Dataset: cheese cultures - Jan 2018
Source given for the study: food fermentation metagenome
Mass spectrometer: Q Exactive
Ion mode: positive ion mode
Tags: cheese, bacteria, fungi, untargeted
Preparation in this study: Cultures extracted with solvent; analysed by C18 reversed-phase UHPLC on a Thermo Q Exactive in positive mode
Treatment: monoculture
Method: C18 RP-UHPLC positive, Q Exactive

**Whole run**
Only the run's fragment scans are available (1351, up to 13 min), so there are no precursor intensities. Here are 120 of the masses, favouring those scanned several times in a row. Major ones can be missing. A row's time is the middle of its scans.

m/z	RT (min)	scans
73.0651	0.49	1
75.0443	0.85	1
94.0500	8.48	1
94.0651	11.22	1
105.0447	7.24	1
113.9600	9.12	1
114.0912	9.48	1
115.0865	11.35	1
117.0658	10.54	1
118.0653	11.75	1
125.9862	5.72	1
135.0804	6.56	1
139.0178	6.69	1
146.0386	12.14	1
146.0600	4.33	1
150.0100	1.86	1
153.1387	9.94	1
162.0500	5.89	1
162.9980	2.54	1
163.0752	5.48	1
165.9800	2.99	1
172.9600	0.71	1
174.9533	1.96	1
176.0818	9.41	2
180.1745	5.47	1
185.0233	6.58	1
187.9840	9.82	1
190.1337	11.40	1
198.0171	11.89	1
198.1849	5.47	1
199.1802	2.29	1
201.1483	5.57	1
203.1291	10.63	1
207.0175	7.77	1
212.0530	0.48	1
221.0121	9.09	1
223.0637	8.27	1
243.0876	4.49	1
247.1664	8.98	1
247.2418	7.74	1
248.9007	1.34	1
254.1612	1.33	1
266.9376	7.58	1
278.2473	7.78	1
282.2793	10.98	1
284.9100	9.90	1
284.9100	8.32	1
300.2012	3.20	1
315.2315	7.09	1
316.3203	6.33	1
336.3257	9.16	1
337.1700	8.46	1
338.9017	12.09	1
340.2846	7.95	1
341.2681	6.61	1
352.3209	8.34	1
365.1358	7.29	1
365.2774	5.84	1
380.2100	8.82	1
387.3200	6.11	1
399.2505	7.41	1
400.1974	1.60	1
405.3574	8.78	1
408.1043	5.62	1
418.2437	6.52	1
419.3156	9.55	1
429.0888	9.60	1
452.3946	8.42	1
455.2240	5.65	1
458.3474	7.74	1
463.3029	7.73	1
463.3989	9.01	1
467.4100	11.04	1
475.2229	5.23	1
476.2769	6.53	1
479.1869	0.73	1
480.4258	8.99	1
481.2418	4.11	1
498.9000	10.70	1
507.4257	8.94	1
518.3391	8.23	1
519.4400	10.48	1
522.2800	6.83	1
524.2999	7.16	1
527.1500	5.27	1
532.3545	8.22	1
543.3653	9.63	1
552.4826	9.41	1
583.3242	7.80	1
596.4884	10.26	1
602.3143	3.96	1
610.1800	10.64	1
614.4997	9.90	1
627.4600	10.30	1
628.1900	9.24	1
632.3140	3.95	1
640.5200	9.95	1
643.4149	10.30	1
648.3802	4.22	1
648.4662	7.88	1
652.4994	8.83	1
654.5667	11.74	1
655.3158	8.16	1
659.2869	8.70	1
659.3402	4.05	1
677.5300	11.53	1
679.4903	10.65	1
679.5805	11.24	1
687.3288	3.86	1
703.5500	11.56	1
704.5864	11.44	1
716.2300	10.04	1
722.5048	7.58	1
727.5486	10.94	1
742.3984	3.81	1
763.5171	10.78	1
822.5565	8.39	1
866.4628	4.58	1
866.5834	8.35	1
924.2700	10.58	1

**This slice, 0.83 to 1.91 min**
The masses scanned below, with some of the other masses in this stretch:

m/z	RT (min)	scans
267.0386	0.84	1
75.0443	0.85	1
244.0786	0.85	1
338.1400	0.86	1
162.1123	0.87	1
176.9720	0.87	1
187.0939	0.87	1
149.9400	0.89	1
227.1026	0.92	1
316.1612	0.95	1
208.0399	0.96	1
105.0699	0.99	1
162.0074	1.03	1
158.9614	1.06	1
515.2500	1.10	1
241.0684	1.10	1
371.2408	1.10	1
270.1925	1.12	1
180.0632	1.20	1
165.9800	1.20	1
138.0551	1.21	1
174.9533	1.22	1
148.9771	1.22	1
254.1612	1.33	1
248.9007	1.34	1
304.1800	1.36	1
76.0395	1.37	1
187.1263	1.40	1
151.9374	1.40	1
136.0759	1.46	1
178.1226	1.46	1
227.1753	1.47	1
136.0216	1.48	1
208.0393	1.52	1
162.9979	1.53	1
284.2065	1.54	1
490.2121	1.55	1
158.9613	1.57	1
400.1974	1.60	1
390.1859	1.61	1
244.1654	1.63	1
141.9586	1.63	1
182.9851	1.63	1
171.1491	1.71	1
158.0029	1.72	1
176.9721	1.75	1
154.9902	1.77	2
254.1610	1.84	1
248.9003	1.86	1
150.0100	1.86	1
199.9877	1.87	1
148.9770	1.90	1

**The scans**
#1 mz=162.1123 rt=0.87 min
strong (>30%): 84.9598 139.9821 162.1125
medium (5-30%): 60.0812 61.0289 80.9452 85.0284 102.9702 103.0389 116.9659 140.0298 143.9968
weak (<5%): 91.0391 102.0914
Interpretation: Composition C7H16NO3+; not identified further. Much of the strong signal is not assigned to this ion.

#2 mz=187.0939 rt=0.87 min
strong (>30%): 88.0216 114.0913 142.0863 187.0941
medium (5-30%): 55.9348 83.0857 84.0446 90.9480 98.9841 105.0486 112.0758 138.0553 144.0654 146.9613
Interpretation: Small ions: 144.0654 C6H10NO3+, 142.0863 C7H12NO2+, 114.0913 C6H12NO+, 112.0758 C6H10NO+. No confident formula. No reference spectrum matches.

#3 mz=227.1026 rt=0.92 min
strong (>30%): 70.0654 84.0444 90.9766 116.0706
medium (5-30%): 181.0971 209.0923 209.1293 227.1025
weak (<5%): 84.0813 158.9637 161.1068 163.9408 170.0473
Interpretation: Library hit: PyroGlu-Pro; C10H14N2O4; [M+H]+; O=C1CCC(C(=O)N2CCCC2C(=O)O)N1. Belongs to Organic acids and derivatives > Carboxylic acids and derivatives.
Assigned peaks:
m/z 227.1025 C10H15N2O4+ precursor
m/z 209.0923 C10H13N2O3+ (loss of H2O)
m/z 181.0971 C9H13N2O2+ (loss of CH2O2)
m/z 116.0706 C5H10NO2+
m/z 84.0813 C5H10N+
m/z 84.0444 C4H6NO+ (*C1CCC(=O)N1)
m/z 70.0654 C4H8N+ pyrrolinium (proline/pyrrolidine immonium)

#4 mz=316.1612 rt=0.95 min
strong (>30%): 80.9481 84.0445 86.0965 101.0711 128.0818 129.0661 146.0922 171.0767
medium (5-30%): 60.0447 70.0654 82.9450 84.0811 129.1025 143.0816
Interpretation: [M+H]+ of C12H21N5O5; a weak lead is N2-Acetyl-glutaminyl-glutamamide, CC(=O)NC(CCC(N)=O)C(=O)NC(CCC(N)=O)C(N)=O or something close to it. (p = 0.52).
Assigned peaks:
m/z 171.0767 C7H11N2O3+
m/z 146.0922 C5H12N3O2+
m/z 143.0816 C6H11N2O2+
m/z 129.1025 C6H13N2O+
m/z 129.0661 C5H9N2O2+
m/z 128.0818 C5H10N3O+
m/z 101.0711 C4H9N2O+
m/z 86.0965 C5H12N+
m/z 84.0811 C5H10N+
m/z 84.0445 C4H6NO+
m/z 70.0654 C4H8N+
m/z 60.0447 C2H6NO+
Chance of each structure for C12H21N5O5 [M+H]+:
0.43 N2-Acetyl-glutaminyl-glutamamide, CC(=O)NC(CCC(N)=O)C(=O)NC(CCC(N)=O)C(N)=O
0.57 something else

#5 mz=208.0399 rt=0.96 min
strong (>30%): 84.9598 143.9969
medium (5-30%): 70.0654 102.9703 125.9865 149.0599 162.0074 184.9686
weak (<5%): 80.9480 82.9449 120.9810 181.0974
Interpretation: Likely calcium adduct ion: CaC7H10N3O2+. (p = 0.80)

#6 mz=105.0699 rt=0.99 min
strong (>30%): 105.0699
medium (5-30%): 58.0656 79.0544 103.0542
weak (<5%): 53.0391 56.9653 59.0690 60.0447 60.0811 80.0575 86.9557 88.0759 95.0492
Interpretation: Composition C8H9+; not identified further. (p = 1.00).
Assigned peaks:
m/z 105.0699 C8H9+ precursor
m/z 79.0544 C6H7+ (loss of C2H2)
m/z 53.0391 C4H5+ (loss of C4H4)

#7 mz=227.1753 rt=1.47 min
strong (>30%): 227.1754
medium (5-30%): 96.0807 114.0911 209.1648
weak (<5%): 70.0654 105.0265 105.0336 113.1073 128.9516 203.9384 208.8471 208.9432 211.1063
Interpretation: Composition C12H23N2O2+; not identified further. (p = 1.00).
Assigned peaks:
m/z 227.1754 C12H23N2O2+ precursor
m/z 209.1648 C12H21N2O+ (loss of H2O)
m/z 114.0911 C6H12NO+
m/z 113.1073 C6H13N2+
m/z 105.0336 C7H5O+
m/z 96.0807 C6H10N+
m/z 70.0654 C4H8N+

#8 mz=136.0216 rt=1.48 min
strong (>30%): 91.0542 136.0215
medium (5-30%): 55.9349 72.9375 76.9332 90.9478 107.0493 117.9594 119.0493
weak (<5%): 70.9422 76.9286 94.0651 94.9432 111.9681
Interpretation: Reads as inorganic or metal-containing ion. (p = 0.80)

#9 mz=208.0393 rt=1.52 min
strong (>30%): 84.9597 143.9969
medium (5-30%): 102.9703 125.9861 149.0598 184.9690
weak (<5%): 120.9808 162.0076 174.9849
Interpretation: Likely calcium adduct ion: CaC7H10N3O2+. (p = 0.66)

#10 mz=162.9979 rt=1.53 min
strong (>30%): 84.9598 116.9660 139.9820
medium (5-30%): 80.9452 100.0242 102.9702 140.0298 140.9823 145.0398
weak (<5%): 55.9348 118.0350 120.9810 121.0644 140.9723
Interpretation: Reads as inorganic or metal-containing ion. A better scan would help confirm this. (p = 0.78)

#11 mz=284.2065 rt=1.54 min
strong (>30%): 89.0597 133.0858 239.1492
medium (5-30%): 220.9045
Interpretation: Tentatively 3,6,9,12,15-Pentaoxaheptadecan-1-ol, CCOCCOCCOCCOCCOCCO (C12H26O6, [M+NH4]+). (p = 0.54). Class: Organooxygen compounds.
Assigned peaks:
m/z 239.1492 C10H23O6+ (loss of C2H7N)
m/z 133.0858 C6H13O3+
m/z 89.0597 C4H9O2+
Chance of each structure for C12H26O6 [M+NH4]+:
0.54 3,6,9,12,15-Pentaoxaheptadecan-1-ol, CCOCCOCCOCCOCCOCCO
0.46 something else

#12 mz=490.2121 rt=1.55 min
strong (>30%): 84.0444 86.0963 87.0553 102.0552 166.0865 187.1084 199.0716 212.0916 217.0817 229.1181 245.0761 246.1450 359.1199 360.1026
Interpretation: Ion C19H32N5O10+, likely [M+H]+ of C19H31N5O10; structure open. A better scan would help confirm this. (p = 0.77).
Assigned peaks:
m/z 360.1026 C13H18N3O9+
m/z 359.1199 C13H19N4O8+
m/z 246.1450 C10H20N3O4+
m/z 245.0761 C9H13N2O6+
m/z 229.1181 C10H17N2O4+
m/z 217.0817 C8H13N2O5+
m/z 212.0916 C10H14NO4+
m/z 199.0716 C8H11N2O4+
m/z 187.1084 C8H15N2O3+
m/z 166.0865 C9H12NO2+
m/z 102.0552 C4H8NO2+
m/z 87.0553 C3H7N2O+
m/z 86.0963 C5H12N+
m/z 84.0444 C4H6NO+

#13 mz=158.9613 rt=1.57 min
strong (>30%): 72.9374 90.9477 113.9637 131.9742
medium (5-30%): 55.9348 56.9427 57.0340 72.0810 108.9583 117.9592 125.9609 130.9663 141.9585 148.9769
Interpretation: Reads as salt cluster ion. (p = 0.80)

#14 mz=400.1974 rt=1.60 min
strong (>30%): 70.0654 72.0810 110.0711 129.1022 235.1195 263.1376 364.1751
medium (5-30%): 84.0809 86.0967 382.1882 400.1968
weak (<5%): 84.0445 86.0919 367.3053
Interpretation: [M+H]+ of C20H25N5O4; a weak lead is NC(Cc1cnc[nH]1)C(=O)N1CCCC1C(=O)NC(Cc1ccccc1)C(=O)O or something close to it. (p = 0.51).
Assigned peaks:
m/z 400.1968 C20H26N5O4+ precursor
m/z 382.1882 C20H24N5O3+ (loss of H2O)
m/z 364.1751 C20H22N5O2+ (loss of 2 H2O)
m/z 263.1376 C12H17N5O2+•
m/z 235.1195 C11H15N4O2+
m/z 129.1022 C6H13N2O+
m/z 110.0711 C5H8N3+
m/z 86.0967 C5H12N+
m/z 84.0809 C5H10N+
m/z 84.0445 C4H6NO+
m/z 72.0810 C4H10N+
m/z 70.0654 C4H8N+
Chance of each structure for C20H25N5O4 [M+H]+:
0.38 NC(Cc1cnc[nH]1)C(=O)N1CCCC1C(=O)NC(Cc1ccccc1)C(=O)O
0.06 O=C(O)C(Cc1ccccc1)NC(=O)C(Cc1cnc[nH]1)NC(=O)C1CCCN1
0.04 O=C(O)C(Cc1cnc[nH]1)NC(=O)C(Cc1ccccc1)NC(=O)C1CCCN1
0.52 something else

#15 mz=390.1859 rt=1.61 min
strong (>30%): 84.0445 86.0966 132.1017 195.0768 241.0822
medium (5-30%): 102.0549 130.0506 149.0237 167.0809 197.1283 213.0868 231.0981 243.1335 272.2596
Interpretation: [M+H]+ of C16H27N3O8; a weak lead is Glu-Glu-Leu, CC(C)CC(NC(=O)C(CCC(=O)O)NC(=O)C(N)CCC(=O)O)C(=O)O or something close to it. (p = 0.52). Class: Polypeptides.
Assigned peaks:
m/z 243.1335 C11H19N2O4+
m/z 241.0822 C10H13N2O5+
m/z 231.0981 C9H15N2O5+
m/z 213.0868 C9H13N2O4+
m/z 197.1283 C10H17N2O2+
m/z 195.0768 C9H11N2O3+
m/z 167.0809 C8H11N2O2+
m/z 149.0237 C8H5O3+
m/z 132.1017 C6H14NO2+
m/z 130.0506 C5H8NO3+
m/z 102.0549 C4H8NO2+
m/z 86.0966 C5H12N+
m/z 84.0445 C4H6NO+
Chance of each structure for C16H27N3O8 [M+H]+:
0.34 Glu-Glu-Leu, CC(C)CC(NC(=O)C(CCC(=O)O)NC(=O)C(N)CCC(=O)O)C(=O)O
0.10 Glu-Glu-Ile, CCC(C)C(NC(=O)C(CCC(=O)O)NC(=O)C(N)CCC(=O)O)C(=O)O
0.56 something else

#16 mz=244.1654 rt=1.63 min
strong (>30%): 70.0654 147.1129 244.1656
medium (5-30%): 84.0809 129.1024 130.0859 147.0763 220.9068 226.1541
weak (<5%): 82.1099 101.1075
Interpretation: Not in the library, but it fragments like Lysyl-Isoleucine (CCC(C)C(NC(=O)C(N)CCCCN)C(=O)O) offset by -16.0313 = -CH4. 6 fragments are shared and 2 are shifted. Ion C11H22N3O3+, neutral C11H21N3O3. Treat the relationship as a lead only.
Assigned peaks:
m/z 244.1656 C11H22N3O3+ precursor
m/z 226.1541 C11H20N3O2+ (loss of H2O)
m/z 147.1129 C6H15N2O2+ (loss of C5H7NO)
m/z 147.0763 C5H11N2O3+ (loss of C6H11N)
m/z 130.0859 C6H12NO2+
m/z 129.1024 C6H13N2O+
m/z 101.1075 C5H13N2+
m/z 84.0809 C5H10N+
m/z 70.0654 C4H8N+

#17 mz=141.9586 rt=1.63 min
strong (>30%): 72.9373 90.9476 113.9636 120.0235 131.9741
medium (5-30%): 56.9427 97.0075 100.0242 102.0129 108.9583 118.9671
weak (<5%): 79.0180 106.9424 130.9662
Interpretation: Reads as inorganic or metal-containing ion. (p = 0.80)

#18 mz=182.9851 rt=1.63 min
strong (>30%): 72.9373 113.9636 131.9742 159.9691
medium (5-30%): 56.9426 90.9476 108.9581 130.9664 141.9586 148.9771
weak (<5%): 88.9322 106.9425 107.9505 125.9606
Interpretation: Reads as inorganic or metal-containing ion. (p = 0.80)

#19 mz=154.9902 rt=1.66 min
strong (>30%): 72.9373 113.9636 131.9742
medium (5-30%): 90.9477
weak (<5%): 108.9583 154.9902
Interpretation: Reads as inorganic or metal-containing ion. (p = 0.80)

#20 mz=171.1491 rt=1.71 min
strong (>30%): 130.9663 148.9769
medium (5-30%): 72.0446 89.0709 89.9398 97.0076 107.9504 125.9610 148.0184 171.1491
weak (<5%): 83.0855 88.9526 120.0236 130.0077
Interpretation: Best ion formula, uncertain: C9H19N2O+. Much of the strong signal is not assigned to this ion.

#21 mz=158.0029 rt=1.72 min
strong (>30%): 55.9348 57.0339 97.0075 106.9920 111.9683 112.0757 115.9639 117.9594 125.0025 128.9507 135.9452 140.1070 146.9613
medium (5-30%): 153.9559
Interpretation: Reads as inorganic or metal-containing ion. (p = 0.80)

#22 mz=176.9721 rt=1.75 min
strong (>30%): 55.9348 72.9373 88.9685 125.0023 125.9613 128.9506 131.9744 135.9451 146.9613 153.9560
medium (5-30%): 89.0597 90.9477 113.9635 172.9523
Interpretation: Reads as inorganic or metal-containing ion. (p = 0.80)

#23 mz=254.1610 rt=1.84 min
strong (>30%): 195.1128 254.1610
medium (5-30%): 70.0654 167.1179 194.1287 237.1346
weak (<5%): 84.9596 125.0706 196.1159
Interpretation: [M+H]+ of C11H19N5O2; a weak lead is Verpacamide A, NC(N)=NCCCC1NC(=O)C2CCCN2C1=O or something close to it. (p = 0.60). Class: Carboxylic acids and derivatives.
Assigned peaks:
m/z 254.1610 C11H20N5O2+ precursor
m/z 237.1346 C11H17N4O2+ (loss of NH3)
m/z 195.1128 C10H15N2O2+ (loss of CH5N3)
m/z 194.1287 C10H16N3O+ (loss of CH4N2O)
m/z 167.1179 C9H15N2O+ (loss of C2H5N3O)
m/z 70.0654 C4H8N+

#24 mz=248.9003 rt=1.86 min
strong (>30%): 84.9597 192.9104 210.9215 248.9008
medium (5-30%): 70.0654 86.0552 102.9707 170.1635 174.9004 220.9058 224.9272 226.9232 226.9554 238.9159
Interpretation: Reads as inorganic or metal-containing ion. (p = 0.80)

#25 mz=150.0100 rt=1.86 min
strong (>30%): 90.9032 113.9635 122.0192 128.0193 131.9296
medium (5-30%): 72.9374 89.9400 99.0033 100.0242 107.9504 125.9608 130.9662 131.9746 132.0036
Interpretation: Reads as inorganic or metal-containing ion. (p = 0.80)

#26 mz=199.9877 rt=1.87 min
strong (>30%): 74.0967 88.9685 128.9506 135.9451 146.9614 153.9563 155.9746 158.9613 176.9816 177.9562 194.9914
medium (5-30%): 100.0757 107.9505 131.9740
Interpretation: Reads as inorganic or metal-containing ion. (p = 0.80)

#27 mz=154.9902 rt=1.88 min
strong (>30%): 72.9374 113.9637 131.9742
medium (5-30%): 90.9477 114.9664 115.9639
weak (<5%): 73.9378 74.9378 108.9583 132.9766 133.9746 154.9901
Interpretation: Reads as inorganic or metal-containing ion. (p = 0.80)

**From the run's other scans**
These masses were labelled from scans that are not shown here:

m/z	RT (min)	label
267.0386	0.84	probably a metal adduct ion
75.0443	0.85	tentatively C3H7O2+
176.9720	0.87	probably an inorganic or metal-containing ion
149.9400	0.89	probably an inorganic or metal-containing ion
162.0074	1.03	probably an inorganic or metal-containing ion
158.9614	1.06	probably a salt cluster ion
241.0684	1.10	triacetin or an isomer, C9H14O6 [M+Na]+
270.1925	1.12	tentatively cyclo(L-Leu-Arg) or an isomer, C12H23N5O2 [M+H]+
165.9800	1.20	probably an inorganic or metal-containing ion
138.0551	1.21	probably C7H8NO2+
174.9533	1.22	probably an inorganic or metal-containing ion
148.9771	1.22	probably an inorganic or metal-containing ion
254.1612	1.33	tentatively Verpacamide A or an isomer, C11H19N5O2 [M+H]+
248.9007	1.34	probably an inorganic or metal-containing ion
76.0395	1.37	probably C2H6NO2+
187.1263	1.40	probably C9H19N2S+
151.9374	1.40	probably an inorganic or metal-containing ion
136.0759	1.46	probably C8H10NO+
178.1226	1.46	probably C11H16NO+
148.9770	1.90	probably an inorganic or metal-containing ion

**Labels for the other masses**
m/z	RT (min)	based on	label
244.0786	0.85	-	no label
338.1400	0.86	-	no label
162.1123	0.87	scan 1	probably C7H16NO3+ (the spectrum may be mixed)
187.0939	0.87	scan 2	no label
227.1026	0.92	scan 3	putatively PyroGlu-Pro, C10H14N2O4 [M+H]+
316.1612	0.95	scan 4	tentatively N2-Acetyl-glutaminyl-glutamamide or an isomer, C12H21N5O5 [M+H]+
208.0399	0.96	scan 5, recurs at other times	probably a calcium adduct ion (perhaps background, or a peak's tail)
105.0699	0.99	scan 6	C8H9+
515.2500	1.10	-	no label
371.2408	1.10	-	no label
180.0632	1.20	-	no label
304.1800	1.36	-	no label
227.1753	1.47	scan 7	C12H23N2O2+
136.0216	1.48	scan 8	probably an inorganic or metal-containing ion
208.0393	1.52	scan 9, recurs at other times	probably a calcium adduct ion (perhaps background, or a peak's tail)
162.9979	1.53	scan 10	probably an inorganic or metal-containing ion
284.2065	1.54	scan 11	tentatively 3,6,9,12,15-Pentaoxaheptadecan-1-ol, C12H26O6 [M+NH4]+, usually a lab contaminant
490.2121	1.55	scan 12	probably C19H31N5O10 [M+H]+
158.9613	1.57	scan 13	probably a salt cluster ion
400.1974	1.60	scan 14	tentatively NC(Cc1cnc[nH]1)C(=O)N1CCCC1C(=O)NC(Cc1ccccc1)C(=O)O or an isomer, C20H25N5O4 [M+H]+
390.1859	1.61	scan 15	tentatively Glu-Glu-Leu or an isomer, C16H27N3O8 [M+H]+
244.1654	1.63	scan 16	C11H22N3O3+
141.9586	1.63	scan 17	probably an inorganic or metal-containing ion
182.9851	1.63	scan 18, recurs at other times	probably an inorganic or metal-containing ion (perhaps background, or a peak's tail)
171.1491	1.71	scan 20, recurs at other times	tentatively C9H19N2O+ (the spectrum may be mixed) (perhaps background, or a peak's tail)
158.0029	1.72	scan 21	probably an inorganic or metal-containing ion
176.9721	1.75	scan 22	probably an inorganic or metal-containing ion
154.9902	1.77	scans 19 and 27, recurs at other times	probably an inorganic or metal-containing ion (perhaps background, or a peak's tail)
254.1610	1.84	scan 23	tentatively Verpacamide A or an isomer, C11H19N5O2 [M+H]+
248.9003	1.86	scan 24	probably an inorganic or metal-containing ion
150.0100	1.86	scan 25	probably an inorganic or metal-containing ion
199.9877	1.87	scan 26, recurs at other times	probably an inorganic or metal-containing ion (perhaps background, or a peak's tail)